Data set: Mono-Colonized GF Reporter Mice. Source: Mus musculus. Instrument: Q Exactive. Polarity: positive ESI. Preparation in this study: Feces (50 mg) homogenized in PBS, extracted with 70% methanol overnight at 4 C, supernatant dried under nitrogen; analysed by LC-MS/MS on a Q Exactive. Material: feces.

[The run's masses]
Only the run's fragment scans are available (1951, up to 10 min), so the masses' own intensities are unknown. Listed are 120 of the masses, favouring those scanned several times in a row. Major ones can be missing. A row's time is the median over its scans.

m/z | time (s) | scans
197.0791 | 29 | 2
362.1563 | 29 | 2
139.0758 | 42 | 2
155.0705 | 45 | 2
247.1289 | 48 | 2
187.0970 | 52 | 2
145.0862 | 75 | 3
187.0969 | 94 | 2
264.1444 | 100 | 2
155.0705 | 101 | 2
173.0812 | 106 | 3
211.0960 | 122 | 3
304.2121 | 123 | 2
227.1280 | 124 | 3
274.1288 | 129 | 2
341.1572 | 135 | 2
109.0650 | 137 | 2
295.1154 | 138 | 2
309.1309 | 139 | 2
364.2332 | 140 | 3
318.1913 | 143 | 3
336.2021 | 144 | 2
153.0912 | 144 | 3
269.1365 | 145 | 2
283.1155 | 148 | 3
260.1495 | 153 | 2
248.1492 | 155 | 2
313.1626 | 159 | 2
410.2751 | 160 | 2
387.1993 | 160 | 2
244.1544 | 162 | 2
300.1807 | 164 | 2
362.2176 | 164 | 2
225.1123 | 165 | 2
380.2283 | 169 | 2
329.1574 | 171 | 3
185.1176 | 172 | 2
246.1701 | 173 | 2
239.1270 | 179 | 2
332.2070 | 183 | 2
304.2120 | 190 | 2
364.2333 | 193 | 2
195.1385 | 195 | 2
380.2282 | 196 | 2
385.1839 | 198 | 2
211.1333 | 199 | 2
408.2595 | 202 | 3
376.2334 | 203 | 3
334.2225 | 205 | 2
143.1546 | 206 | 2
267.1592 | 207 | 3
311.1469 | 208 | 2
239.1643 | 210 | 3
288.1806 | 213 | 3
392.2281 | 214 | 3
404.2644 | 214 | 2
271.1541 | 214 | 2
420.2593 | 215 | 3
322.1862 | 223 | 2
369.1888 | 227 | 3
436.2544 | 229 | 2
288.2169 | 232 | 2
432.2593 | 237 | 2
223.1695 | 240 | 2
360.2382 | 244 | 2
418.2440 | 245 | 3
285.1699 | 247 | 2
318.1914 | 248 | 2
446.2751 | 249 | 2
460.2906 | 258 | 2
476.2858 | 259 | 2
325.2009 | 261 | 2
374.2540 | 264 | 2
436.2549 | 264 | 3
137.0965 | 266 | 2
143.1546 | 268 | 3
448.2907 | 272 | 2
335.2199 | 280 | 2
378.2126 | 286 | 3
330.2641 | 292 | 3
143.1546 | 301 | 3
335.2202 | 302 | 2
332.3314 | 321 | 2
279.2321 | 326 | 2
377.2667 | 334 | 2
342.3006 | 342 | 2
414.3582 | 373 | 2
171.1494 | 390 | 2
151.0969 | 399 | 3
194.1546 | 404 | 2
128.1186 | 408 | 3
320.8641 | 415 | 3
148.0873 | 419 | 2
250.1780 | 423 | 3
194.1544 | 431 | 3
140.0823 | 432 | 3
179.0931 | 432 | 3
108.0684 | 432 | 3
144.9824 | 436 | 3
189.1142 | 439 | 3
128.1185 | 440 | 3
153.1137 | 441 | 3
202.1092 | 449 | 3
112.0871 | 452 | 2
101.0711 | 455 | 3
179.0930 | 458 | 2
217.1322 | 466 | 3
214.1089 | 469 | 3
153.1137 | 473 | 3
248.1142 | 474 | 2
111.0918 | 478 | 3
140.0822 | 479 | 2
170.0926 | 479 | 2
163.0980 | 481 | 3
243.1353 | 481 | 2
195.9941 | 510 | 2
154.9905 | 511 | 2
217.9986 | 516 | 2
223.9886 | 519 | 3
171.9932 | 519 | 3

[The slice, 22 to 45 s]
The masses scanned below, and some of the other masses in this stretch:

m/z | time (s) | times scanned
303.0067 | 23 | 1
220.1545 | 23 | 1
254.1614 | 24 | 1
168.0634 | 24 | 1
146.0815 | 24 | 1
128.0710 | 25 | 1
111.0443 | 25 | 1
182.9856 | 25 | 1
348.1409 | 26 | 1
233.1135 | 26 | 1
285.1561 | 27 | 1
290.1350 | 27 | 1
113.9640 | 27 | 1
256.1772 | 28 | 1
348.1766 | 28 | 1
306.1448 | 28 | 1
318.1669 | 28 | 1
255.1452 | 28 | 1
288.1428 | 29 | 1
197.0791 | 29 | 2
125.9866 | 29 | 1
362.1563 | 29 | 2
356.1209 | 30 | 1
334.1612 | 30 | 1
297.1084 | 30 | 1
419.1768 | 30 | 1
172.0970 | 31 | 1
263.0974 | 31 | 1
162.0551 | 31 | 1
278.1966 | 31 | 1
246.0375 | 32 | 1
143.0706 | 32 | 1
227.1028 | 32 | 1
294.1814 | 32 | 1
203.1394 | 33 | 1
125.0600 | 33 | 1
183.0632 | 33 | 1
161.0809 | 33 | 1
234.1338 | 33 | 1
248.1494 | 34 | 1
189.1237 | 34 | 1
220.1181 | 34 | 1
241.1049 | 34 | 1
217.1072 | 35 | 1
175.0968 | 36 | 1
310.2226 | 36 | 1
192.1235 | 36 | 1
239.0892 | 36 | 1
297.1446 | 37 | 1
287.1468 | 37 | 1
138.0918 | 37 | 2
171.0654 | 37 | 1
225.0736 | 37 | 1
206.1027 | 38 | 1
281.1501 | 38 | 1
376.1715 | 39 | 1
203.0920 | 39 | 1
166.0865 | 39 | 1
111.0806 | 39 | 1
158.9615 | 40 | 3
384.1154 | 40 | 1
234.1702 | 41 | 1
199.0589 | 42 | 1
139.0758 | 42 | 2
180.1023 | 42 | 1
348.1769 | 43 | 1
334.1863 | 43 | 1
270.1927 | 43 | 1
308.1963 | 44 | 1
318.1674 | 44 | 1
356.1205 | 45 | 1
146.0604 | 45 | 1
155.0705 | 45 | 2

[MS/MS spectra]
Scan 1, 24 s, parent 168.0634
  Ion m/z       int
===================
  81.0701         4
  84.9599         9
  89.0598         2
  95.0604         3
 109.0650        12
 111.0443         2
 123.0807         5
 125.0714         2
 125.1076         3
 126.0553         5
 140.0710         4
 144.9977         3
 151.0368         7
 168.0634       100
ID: Ion formula C6H11NNaO3+; adduct and structure open. This ion alone may not settle the call.

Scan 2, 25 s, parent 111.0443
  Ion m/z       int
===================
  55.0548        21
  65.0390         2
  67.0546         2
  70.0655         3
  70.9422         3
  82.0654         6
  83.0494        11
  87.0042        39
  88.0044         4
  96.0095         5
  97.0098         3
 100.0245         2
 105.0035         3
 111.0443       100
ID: Likely formula C6H6O2 ([M+H]+, ion C6H7O2+).

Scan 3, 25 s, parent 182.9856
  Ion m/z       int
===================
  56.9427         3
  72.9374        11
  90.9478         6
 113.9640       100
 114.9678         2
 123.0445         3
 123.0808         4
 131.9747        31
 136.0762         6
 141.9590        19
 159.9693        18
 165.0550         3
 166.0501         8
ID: Likely inorganic or metal-containing ion.

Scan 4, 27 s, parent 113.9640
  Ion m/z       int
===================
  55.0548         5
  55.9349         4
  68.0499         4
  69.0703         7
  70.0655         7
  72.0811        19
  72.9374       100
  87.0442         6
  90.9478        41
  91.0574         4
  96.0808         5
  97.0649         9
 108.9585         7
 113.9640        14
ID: Reads as iron adduct ion (FeC2H4NO+).

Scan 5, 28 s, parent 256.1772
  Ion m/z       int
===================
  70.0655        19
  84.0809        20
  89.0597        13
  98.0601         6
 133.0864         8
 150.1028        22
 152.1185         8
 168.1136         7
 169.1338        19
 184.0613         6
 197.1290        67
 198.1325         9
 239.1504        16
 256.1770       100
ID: Best ion formula, uncertain: C11H22N5O2+.
Assigned peaks:
- 70.0655 = C4H8N+
- 84.0809 = C5H10N+
- 98.0601 = C5H8NO+
- 150.1028 = C8H12N3+
- 152.1185 = C8H14N3+
- 168.1136 = C8H14N3O+ loss of C3H8N2O
- 169.1338 = C9H17N2O+ loss of C2H5N3O
- 197.1290 = C10H17N2O2+ loss of CH5N3
- 239.1504 = C11H19N4O2+ loss of NH3
- 256.1770 = C11H22N5O2+ (precursor)

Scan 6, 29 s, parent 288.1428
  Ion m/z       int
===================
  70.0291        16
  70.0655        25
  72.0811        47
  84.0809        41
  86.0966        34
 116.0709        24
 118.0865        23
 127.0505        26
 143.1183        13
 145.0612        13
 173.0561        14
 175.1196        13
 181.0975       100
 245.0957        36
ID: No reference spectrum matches. Formula: undetermined. Fragments with one fitting formula: 143.1183 C7H15N2O+, 127.0505 C5H7N2O2+, 118.0865 C5H12NO2+, 116.0709 C5H10NO2+, 86.0966 C5H12N+, 84.0809 C5H10N+, 72.0811 C4H10N+, 70.0655 C4H8N+, 70.0291 C3H4NO+. Commonly read as 86.0966 (leucine or isoleucine immonium), 84.0809 (lysine or pipecolate immonium), 70.0655 (proline immonium), though other structures fit.

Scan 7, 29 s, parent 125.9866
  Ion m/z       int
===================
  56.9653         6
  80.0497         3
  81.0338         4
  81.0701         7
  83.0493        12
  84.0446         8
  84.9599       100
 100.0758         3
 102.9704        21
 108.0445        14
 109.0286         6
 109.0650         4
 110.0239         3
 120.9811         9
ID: Reads as calcium adduct ion (CaC3H4NO2+).

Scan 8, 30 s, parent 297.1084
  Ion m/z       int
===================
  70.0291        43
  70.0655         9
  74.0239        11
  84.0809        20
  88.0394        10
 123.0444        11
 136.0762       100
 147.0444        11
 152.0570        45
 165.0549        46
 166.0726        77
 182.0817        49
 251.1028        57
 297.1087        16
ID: [M+H]+ of C13H16N2O6; best candidate, uncertain: NC(CC(=O)NC(Cc1ccc(O)cc1)C(=O)O)C(=O)O.
Assigned peaks:
- 70.0291 = C3H4NO+
- 70.0655 = C4H8N+
- 74.0239 = C2H4NO2+
- 84.0809 = C5H10N+
- 88.0394 = C3H6NO2+
- 123.0444 = C7H7O2+
- 136.0762 = C8H10NO+
- 147.0444 = C9H7O2+
- 165.0549 = C9H9O3+
- 182.0817 = C9H12NO3+
- 251.1028 = C12H15N2O4+ loss of CH2O2
- 297.1087 = C13H17N2O6+ (precursor)
Candidates for C13H16N2O6 [M+H]+, with the chance of each:
- 60% NC(CC(=O)NC(Cc1ccc(O)cc1)C(=O)O)C(=O)O
- 9% Aspartyltyrosine, NC(CC(=O)O)C(=O)NC(Cc1ccc(O)cc1)C(=O)O
- 31% not listed

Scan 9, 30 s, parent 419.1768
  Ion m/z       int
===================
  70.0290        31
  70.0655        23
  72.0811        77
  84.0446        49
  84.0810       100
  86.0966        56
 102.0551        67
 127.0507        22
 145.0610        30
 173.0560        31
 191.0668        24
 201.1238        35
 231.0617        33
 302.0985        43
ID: Likely formula C16H26N4O9 ([M+H]+, ion C16H27N4O9+).
Assigned peaks:
- 70.0290 = C3H4NO+
- 70.0655 = C4H8N+
- 72.0811 = C4H10N+
- 84.0446 = C4H6NO+
- 84.0810 = C5H10N+
- 86.0966 = C5H12N+
- 102.0551 = C4H8NO2+
- 127.0507 = C5H7N2O2+
- 145.0610 = C5H9N2O3+
- 173.0560 = C6H9N2O4+
- 191.0668 = C6H11N2O5+
- 201.1238 = C9H17N2O3+
- 231.0617 = C8H11N2O6+
- 302.0985 = C11H16N3O7+

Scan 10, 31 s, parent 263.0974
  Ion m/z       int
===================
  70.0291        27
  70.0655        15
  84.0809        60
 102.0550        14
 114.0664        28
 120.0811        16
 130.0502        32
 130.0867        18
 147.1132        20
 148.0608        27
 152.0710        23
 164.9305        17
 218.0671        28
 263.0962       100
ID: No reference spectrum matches. Formula: undetermined. Fragments with one fitting formula: 148.0608 C5H10NO4+, 130.0502 C5H8NO3+, 120.0811 C8H10N+, 114.0664 C4H8N3O+, 102.0550 C4H8NO2+, 84.0809 C5H10N+, 70.0655 C4H8N+, 70.0291 C3H4NO+. Commonly read as 120.0811 (phenylalanine immonium), 84.0809 (lysine or pipecolate immonium), 70.0655 (proline immonium), though other structures fit.

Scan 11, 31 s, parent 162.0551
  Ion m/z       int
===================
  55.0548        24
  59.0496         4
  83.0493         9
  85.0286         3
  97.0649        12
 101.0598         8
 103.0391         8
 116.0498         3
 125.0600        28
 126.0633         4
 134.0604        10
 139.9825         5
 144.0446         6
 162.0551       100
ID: Ion formula C9H8NO2+; adduct and structure open. A better scan would help confirm this.

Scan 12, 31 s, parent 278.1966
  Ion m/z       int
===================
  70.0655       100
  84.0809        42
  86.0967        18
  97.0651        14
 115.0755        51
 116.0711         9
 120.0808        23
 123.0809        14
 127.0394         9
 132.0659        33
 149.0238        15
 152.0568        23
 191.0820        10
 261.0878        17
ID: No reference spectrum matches. Tentative formulas, best first: C13H28NO5+, score 0.66. Assuming C13H28NO5+: peaks explained: 127.0394 C6H7O3+, 115.0755 C6H11O2+, 97.0651 C6H9O+.

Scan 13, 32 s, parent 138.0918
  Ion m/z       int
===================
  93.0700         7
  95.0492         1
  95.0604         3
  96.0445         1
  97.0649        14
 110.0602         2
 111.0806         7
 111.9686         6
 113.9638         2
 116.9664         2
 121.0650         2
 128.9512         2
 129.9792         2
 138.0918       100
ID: Ion formula C8H12NO+; adduct and structure open. A better scan would help confirm this.
Assigned peaks:
- 93.0700 = C7H9+ loss of CH3NO
- 95.0492 = C6H7O+ loss of C2H5N
- 96.0445 = C5H6NO+ loss of C3H6
- 97.0649 = C6H9O+ loss of C2H3N
- 110.0602 = C6H8NO+ loss of C2H4
- 111.0806 = C7H11O+ loss of HCN
- 121.0650 = C8H9O+ loss of NH3
- 138.0918 = C8H12NO+ (precursor)

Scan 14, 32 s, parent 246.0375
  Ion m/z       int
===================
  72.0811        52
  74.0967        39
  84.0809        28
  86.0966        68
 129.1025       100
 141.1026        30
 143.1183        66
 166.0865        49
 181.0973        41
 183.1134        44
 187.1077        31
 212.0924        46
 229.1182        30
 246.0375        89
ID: Ion formula C10H9NNaO5+; adduct and structure open. This ion alone may not settle the call. Some main peaks are unassigned, so the spectrum may be mixed.

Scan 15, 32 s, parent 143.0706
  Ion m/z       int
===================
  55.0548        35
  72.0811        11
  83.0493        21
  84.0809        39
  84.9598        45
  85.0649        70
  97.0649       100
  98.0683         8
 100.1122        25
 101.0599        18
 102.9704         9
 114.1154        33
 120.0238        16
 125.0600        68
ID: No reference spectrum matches. Formula: undetermined. Mass differences fit H2O to 125.0600, C2H2O to 101.0599, CH2O2 to 97.0649, C2H4O2 to 83.0493. Fragments with one fitting formula: 125.0600 C7H9O2+, 101.0599 C5H9O2+, 97.0649 C6H9O+, 85.0649 C5H9O+, 83.0493 C5H7O+, 55.0548 C4H7+.

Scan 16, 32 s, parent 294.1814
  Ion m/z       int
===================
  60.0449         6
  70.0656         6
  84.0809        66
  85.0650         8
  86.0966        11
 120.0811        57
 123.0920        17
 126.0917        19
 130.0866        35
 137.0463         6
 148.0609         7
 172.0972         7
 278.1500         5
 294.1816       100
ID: Best ion formula, uncertain: C15H24N3O3+. Likely class: Carboxylic acids and derivatives.
Assigned peaks:
- 60.0449 = C2H6NO+
- 70.0656 = C4H8N+
- 84.0809 = C5H10N+
- 85.0650 = C5H9O+
- 86.0966 = C5H12N+
- 120.0811 = C8H10N+
- 126.0917 = C7H12NO+
- 130.0866 = C6H12NO2+
- 172.0972 = C8H14NO3+
- 278.1500 = C14H20N3O3+ loss of CH4
- 294.1816 = C15H24N3O3+ (precursor)
Candidates for C15H23N3O3 [M+H]+, with the chance of each:
- 41% phenylalanyllysine, NCCCCC(NC(=O)C(N)Cc1ccccc1)C(=O)O
- 59% not listed

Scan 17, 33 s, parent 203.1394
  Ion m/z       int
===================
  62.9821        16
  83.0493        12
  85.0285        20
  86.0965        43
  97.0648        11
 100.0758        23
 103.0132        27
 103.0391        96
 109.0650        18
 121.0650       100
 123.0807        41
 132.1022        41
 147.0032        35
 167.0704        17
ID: Likely formula C9H18N2O3 ([M+H]+, ion C9H19N2O3+).
Assigned peaks:
- 83.0493 = C5H7O+
- 85.0285 = C4H5O2+
- 86.0965 = C5H12N+
- 97.0648 = C6H9O+
- 100.0758 = C5H10NO+
- 103.0132 = C2H3N2O3+
- 103.0391 = C4H7O3+
- 109.0650 = C7H9O+
- 121.0650 = C8H9O+
- 132.1022 = C6H14NO2+ loss of C3H5NO

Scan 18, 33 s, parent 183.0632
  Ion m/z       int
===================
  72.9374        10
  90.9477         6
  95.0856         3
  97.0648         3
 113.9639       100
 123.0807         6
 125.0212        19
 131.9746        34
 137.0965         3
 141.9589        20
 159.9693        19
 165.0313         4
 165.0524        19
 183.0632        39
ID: Best ion formula, uncertain: C7H12NaO4+. Some main peaks are unassigned, so the spectrum may be mixed.

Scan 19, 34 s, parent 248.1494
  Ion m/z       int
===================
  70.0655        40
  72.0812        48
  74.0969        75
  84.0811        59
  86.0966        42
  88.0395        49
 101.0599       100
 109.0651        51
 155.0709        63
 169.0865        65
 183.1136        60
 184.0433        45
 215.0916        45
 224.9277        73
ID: Best ion formula, uncertain: C11H22NO5+.
Assigned peaks:
- 70.0655 = C4H8N+
- 72.0812 = C4H10N+
- 74.0969 = C4H12N+
- 84.0811 = C5H10N+
- 86.0966 = C5H12N+
- 88.0395 = C3H6NO2+
- 101.0599 = C5H9O2+
- 109.0651 = C7H9O+
- 155.0709 = C8H11O3+
- 169.0865 = C9H13O3+

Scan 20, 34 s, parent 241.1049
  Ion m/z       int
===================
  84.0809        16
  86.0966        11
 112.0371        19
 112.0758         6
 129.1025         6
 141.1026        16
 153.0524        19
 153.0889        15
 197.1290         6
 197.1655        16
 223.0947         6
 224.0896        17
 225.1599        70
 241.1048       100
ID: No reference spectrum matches. Formula: undetermined. Fragments with one fitting formula: 129.1025 C6H13N2O+, 112.0758 C6H10NO+, 86.0966 C5H12N+, 84.0809 C5H10N+. Commonly read as 86.0966 (leucine or isoleucine immonium), 84.0809 (lysine or pipecolate immonium), though other structures fit.

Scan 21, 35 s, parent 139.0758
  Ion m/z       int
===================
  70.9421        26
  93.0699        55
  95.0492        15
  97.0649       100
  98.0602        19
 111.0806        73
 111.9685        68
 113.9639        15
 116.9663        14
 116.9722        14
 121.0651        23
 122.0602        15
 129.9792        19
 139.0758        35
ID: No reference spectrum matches. Formula: undetermined. Mass differences fit H2O to 121.0651, CO to 111.0806, C2H2O to 97.0649, CH2O2 to 93.0699. Fragments with one fitting formula: 121.0651 C8H9O+, 111.0806 C7H11O+, 98.0602 C5H8NO+, 97.0649 C6H9O+, 95.0492 C6H7O+, 93.0699 C7H9+.

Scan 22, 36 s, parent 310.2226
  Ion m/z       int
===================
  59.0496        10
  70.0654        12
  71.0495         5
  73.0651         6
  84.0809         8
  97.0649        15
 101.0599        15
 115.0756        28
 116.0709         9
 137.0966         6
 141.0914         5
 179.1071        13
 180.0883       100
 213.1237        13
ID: Best ion formula, uncertain: C14H32NO6+. A better scan would help confirm this.

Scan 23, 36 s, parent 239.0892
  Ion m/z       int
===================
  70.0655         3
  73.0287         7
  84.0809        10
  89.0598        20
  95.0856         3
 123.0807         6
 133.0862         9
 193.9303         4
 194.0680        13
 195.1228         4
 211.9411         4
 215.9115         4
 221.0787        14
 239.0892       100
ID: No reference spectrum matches. Formula: undetermined. Mass differences fit H2O to 221.0787, CH3NO to 194.0680. Fragments with one fitting formula: 133.0862 C6H13O3+, 95.0856 C7H11+, 89.0598 C4H9O2+, 84.0809 C5H10N+, 73.0287 C3H5O2+, 70.0655 C4H8N+. Commonly read as 133.0862 (polyethylene glycol unit), 89.0598 (polyethylene glycol unit), 84.0809 (lysine or pipecolate immonium), though other structures fit.

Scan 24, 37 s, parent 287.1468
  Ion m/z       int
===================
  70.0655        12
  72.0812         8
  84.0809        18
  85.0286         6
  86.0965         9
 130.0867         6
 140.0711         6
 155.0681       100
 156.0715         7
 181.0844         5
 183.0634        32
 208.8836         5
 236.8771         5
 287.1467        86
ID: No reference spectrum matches. Formula: undetermined. Fragments with one fitting formula: 140.0711 C7H10NO2+, 130.0867 C6H12NO2+, 86.0965 C5H12N+, 85.0286 C4H5O2+, 84.0809 C5H10N+, 72.0812 C4H10N+, 70.0655 C4H8N+. Commonly read as 84.0809 (lysine or pipecolate immonium), though other structures fit.

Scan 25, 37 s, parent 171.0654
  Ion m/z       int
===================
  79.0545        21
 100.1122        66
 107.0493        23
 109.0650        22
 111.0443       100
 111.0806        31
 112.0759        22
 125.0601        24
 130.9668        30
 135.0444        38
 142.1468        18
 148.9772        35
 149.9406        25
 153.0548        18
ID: Likely formula C8H10O4 ([M+H]+, ion C8H11O4+).
Assigned peaks:
- 79.0545 = C6H7+ loss of C2H4O4
- 107.0493 = C7H7O+ loss of CH2O2 + H2O
- 109.0650 = C7H9O+ loss of CH2O3
- 111.0443 = C6H7O2+ loss of C2H4O2
- 125.0601 = C7H9O2+ loss of CH2O2
- 135.0444 = C8H7O2+ loss of 2 H2O
- 153.0548 = C8H9O3+ loss of H2O
Candidates for C8H10O4 [M+H]+, with the chance of each:
- 7% 3,4-dihydroxyphenylglycol, OCC(O)c1ccc(O)c(O)c1
- 4% 1,6-Dihydroxy-4-methylcyclohexa-2,4-diene-1-carboxylic acid, CC1=CC(O)C(O)(C(=O)O)C=C1
- 89% not listed

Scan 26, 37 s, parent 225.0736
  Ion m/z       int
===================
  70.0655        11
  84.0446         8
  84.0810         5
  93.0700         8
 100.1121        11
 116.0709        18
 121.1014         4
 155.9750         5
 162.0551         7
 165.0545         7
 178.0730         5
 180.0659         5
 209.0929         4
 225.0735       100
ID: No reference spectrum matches. Tentative formulas, best first: C7H17N2O2S2+, score 0.22. Fragments with one fitting formula: 116.0709 C5H10NO2+, 93.0700 C7H9+, 84.0446 C4H6NO+, 70.0655 C4H8N+. Commonly read as 84.0446 (glutamate or glutamine fragment), 70.0655 (proline immonium), though other structures fit.

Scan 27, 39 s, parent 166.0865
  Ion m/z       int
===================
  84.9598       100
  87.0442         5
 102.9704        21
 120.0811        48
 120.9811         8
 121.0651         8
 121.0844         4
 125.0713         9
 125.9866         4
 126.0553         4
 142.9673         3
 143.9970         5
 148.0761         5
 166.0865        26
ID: Ion formula C9H12NO2+; adduct and structure open. Some main peaks are unassigned, so the spectrum may be mixed.

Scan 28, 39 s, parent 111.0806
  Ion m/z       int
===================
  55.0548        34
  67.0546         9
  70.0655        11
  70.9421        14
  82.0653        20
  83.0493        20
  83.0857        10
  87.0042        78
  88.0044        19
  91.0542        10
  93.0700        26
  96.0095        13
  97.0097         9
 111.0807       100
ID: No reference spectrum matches. Formula: undetermined. Mass differences fit H2O to 93.0700, CO to 83.0857, C2H4 to 83.0493. Fragments with one fitting formula: 93.0700 C7H9+, 83.0857 C6H11+, 83.0493 C5H7O+, 82.0653 C5H8N+, 70.0655 C4H8N+, 67.0546 C5H7+, 55.0548 C4H7+.

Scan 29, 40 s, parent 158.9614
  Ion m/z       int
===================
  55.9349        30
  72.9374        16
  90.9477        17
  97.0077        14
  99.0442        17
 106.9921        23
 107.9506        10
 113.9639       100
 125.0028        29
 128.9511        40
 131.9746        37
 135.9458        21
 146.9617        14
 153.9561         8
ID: Likely salt cluster ion.

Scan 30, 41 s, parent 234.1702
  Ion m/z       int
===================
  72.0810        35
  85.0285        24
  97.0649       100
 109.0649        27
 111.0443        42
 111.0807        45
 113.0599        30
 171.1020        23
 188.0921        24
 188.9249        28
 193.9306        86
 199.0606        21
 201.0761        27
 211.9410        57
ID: Best ion formula, uncertain: C11H24NO4+.
Assigned peaks:
- 85.0285 = C4H5O2+
- 97.0649 = C6H9O+
- 109.0649 = C7H9O+
- 111.0443 = C6H7O2+
- 111.0807 = C7H11O+
- 113.0599 = C6H9O2+
- 171.1020 = C9H15O3+

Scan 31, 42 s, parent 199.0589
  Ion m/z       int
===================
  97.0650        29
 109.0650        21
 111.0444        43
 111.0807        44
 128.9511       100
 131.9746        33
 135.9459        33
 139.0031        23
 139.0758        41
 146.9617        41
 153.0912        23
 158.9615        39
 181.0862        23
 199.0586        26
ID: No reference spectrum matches. Formula: undetermined. Fragments with one fitting formula: 111.0807 C7H11O+, 111.0444 C6H7O2+, 109.0650 C7H9O+, 97.0650 C6H9O+.

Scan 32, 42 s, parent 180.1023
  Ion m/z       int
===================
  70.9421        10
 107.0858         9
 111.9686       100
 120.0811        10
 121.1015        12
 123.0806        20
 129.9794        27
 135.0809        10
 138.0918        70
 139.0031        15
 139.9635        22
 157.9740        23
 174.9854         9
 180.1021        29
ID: Best ion formula, uncertain: C10H14NO2+. Some main peaks are unassigned, so the spectrum may be mixed.

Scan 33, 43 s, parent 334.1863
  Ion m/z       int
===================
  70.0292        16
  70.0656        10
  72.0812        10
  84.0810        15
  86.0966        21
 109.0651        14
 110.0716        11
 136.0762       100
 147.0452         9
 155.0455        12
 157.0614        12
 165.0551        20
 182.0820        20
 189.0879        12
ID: Best ion formula, uncertain: C15H28NO7+.
Assigned peaks:
- 70.0292 = C3H4NO+
- 70.0656 = C4H8N+
- 72.0812 = C4H10N+
- 84.0810 = C5H10N+
- 86.0966 = C5H12N+
- 109.0651 = C7H9O+
- 136.0762 = C8H10NO+
- 147.0452 = C9H7O2+
- 165.0551 = C9H9O3+
- 182.0820 = C9H12NO3+

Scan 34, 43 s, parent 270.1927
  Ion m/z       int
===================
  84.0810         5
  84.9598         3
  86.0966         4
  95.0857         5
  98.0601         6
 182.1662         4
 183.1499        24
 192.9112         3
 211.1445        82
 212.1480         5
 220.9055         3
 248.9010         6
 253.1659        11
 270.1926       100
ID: Tentatively cyclo(L-Leu-Arg), CC(C)CC1NC(=O)C(CCCNC(=N)N)NC1=O or a related isomer (C12H23N5O2, [M+H]+). Likely class: Carboxylic acids and derivatives.
Assigned peaks:
- 84.0810 = C5H10N+
- 86.0966 = C5H12N+
- 95.0857 = C7H11+
- 98.0601 = C5H8NO+
- 182.1662 = C10H20N3+ loss of C2H4N2O2
- 183.1499 = C10H19N2O+ loss of C2H5N3O
- 211.1445 = C11H19N2O2+ loss of CH5N3
- 253.1659 = C12H21N4O2+ loss of NH3
- 270.1926 = C12H24N5O2+ (precursor)
Candidates for C12H23N5O2 [M+H]+, with the chance of each:
- 36% cyclo(L-Leu-Arg), CC(C)CC1NC(=O)C(CCCNC(=N)N)NC1=O
- 8% CCC(C)C1NC(=O)C(CCCNC(=N)N)NC1=O (in silico)
- 56% not listed

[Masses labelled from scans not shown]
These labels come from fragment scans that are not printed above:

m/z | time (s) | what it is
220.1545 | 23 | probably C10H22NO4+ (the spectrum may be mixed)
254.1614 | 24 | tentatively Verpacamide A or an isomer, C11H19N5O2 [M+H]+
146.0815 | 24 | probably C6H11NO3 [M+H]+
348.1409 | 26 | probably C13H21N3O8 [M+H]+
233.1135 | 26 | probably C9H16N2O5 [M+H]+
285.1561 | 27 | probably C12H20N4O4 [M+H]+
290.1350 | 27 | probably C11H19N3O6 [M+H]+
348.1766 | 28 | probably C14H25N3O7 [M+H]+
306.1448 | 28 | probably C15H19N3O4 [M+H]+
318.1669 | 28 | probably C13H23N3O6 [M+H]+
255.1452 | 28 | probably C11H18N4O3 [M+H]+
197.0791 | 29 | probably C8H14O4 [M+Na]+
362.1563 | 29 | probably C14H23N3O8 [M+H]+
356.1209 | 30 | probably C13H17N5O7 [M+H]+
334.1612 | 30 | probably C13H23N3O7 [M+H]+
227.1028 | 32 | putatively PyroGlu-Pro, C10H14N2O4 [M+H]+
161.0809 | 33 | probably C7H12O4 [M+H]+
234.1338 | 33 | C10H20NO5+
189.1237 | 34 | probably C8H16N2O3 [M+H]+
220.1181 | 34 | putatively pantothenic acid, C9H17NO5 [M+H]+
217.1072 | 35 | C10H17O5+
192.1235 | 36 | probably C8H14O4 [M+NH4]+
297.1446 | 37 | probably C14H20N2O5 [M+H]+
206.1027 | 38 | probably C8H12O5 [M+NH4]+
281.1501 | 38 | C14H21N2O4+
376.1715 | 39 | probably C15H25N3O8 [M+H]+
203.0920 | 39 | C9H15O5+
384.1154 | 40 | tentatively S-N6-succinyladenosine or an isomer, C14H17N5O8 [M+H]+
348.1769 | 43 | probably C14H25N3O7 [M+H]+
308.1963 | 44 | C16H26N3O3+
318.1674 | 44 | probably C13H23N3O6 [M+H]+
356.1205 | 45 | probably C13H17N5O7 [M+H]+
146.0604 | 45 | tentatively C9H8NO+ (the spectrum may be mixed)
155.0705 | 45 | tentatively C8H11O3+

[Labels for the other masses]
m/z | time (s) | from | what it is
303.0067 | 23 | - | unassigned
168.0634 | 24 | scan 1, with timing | probably [M+Na]+ of the molecule that gives 146.0815 (C6H11NO3)
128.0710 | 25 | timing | probably [M+NH4]+ of the molecule that gives 111.0443 (C6H6O2)
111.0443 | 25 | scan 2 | probably C6H6O2 [M+H]+
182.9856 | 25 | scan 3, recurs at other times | probably an inorganic or metal-containing ion (perhaps background, or a peak's tail)
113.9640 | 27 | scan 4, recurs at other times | probably an iron adduct ion (perhaps background, or a peak's tail)
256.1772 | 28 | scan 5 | tentatively C11H22N5O2+
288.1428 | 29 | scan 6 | unassigned
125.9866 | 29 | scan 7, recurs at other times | probably a calcium adduct ion (perhaps background, or a peak's tail)
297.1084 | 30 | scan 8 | tentatively NC(CC(=O)NC(Cc1ccc(O)cc1)C(=O)O)C(=O)O, C13H16N2O6 [M+H]+
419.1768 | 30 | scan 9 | probably C16H26N4O9 [M+H]+
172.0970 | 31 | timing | probably [M+H-NH3]+ of the molecule that gives 189.1237 (C8H16N2O3)
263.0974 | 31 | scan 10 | unassigned
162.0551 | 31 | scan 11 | probably C9H8NO2+
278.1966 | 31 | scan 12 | unassigned
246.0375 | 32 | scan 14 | probably C10H9NNaO5+ (the spectrum may be mixed)
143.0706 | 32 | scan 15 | unassigned
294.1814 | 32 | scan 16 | tentatively C15H24N3O3+
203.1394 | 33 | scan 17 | probably C9H18N2O3 [M+H]+
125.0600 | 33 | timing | probably [M+H-2H2O]+ of the molecule that gives 161.0809 (C7H12O4)
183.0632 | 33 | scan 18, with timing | probably [M+Na]+ of the molecule that gives 161.0809 (C7H12O4)
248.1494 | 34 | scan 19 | tentatively C11H22NO5+
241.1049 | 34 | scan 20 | unassigned
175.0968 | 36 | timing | probably [M+H]+ of the molecule that gives 192.1235 (C8H14O4)
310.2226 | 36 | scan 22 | tentatively C14H32NO6+
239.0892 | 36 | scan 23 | unassigned
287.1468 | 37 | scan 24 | unassigned
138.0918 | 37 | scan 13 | probably C8H12NO+
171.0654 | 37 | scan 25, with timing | probably [M+H-H2O]+ of the molecule that gives 206.1027 (C8H12O5)
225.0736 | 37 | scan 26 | unassigned
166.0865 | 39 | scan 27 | probably C9H12NO2+ (the spectrum may be mixed)
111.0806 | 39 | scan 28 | unassigned
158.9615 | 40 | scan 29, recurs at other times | probably a salt cluster ion (perhaps background, or a peak's tail)
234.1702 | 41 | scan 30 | tentatively C11H24NO4+
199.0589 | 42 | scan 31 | unassigned
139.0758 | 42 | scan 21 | unassigned
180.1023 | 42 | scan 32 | tentatively C10H14NO2+ (the spectrum may be mixed)
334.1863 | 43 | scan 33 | tentatively C15H28NO7+
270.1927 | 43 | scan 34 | tentatively cyclo(L-Leu-Arg) or an isomer, C12H23N5O2 [M+H]+

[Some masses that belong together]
- At 24 s, 2 masses probably come from one molecule, C6H11NO3: 146.0815 [M+H]+ and 168.0634 [M+Na]+.
- At 25 s, 2 masses probably come from one molecule, C6H6O2: 111.0443 [M+H]+ and 128.0710 [M+NH4]+.
- At 33 s, 3 masses probably come from one molecule, C7H12O4: 161.0809 [M+H]+, 183.0632 [M+Na]+ and 125.0600 [M+H-2H2O]+.
- At 34 s, 2 masses probably come from one molecule, C8H16N2O3: 189.1237 [M+H]+ and 172.0970 [M+H-NH3]+.
- At 36 s, 2 masses probably come from one molecule, C8H14O4: 192.1235 [M+NH4]+ and 175.0968 [M+H]+.
- At 38 s, 2 masses probably come from one molecule, C8H12O5: 206.1027 [M+NH4]+ and 171.0654 [M+H-H2O]+.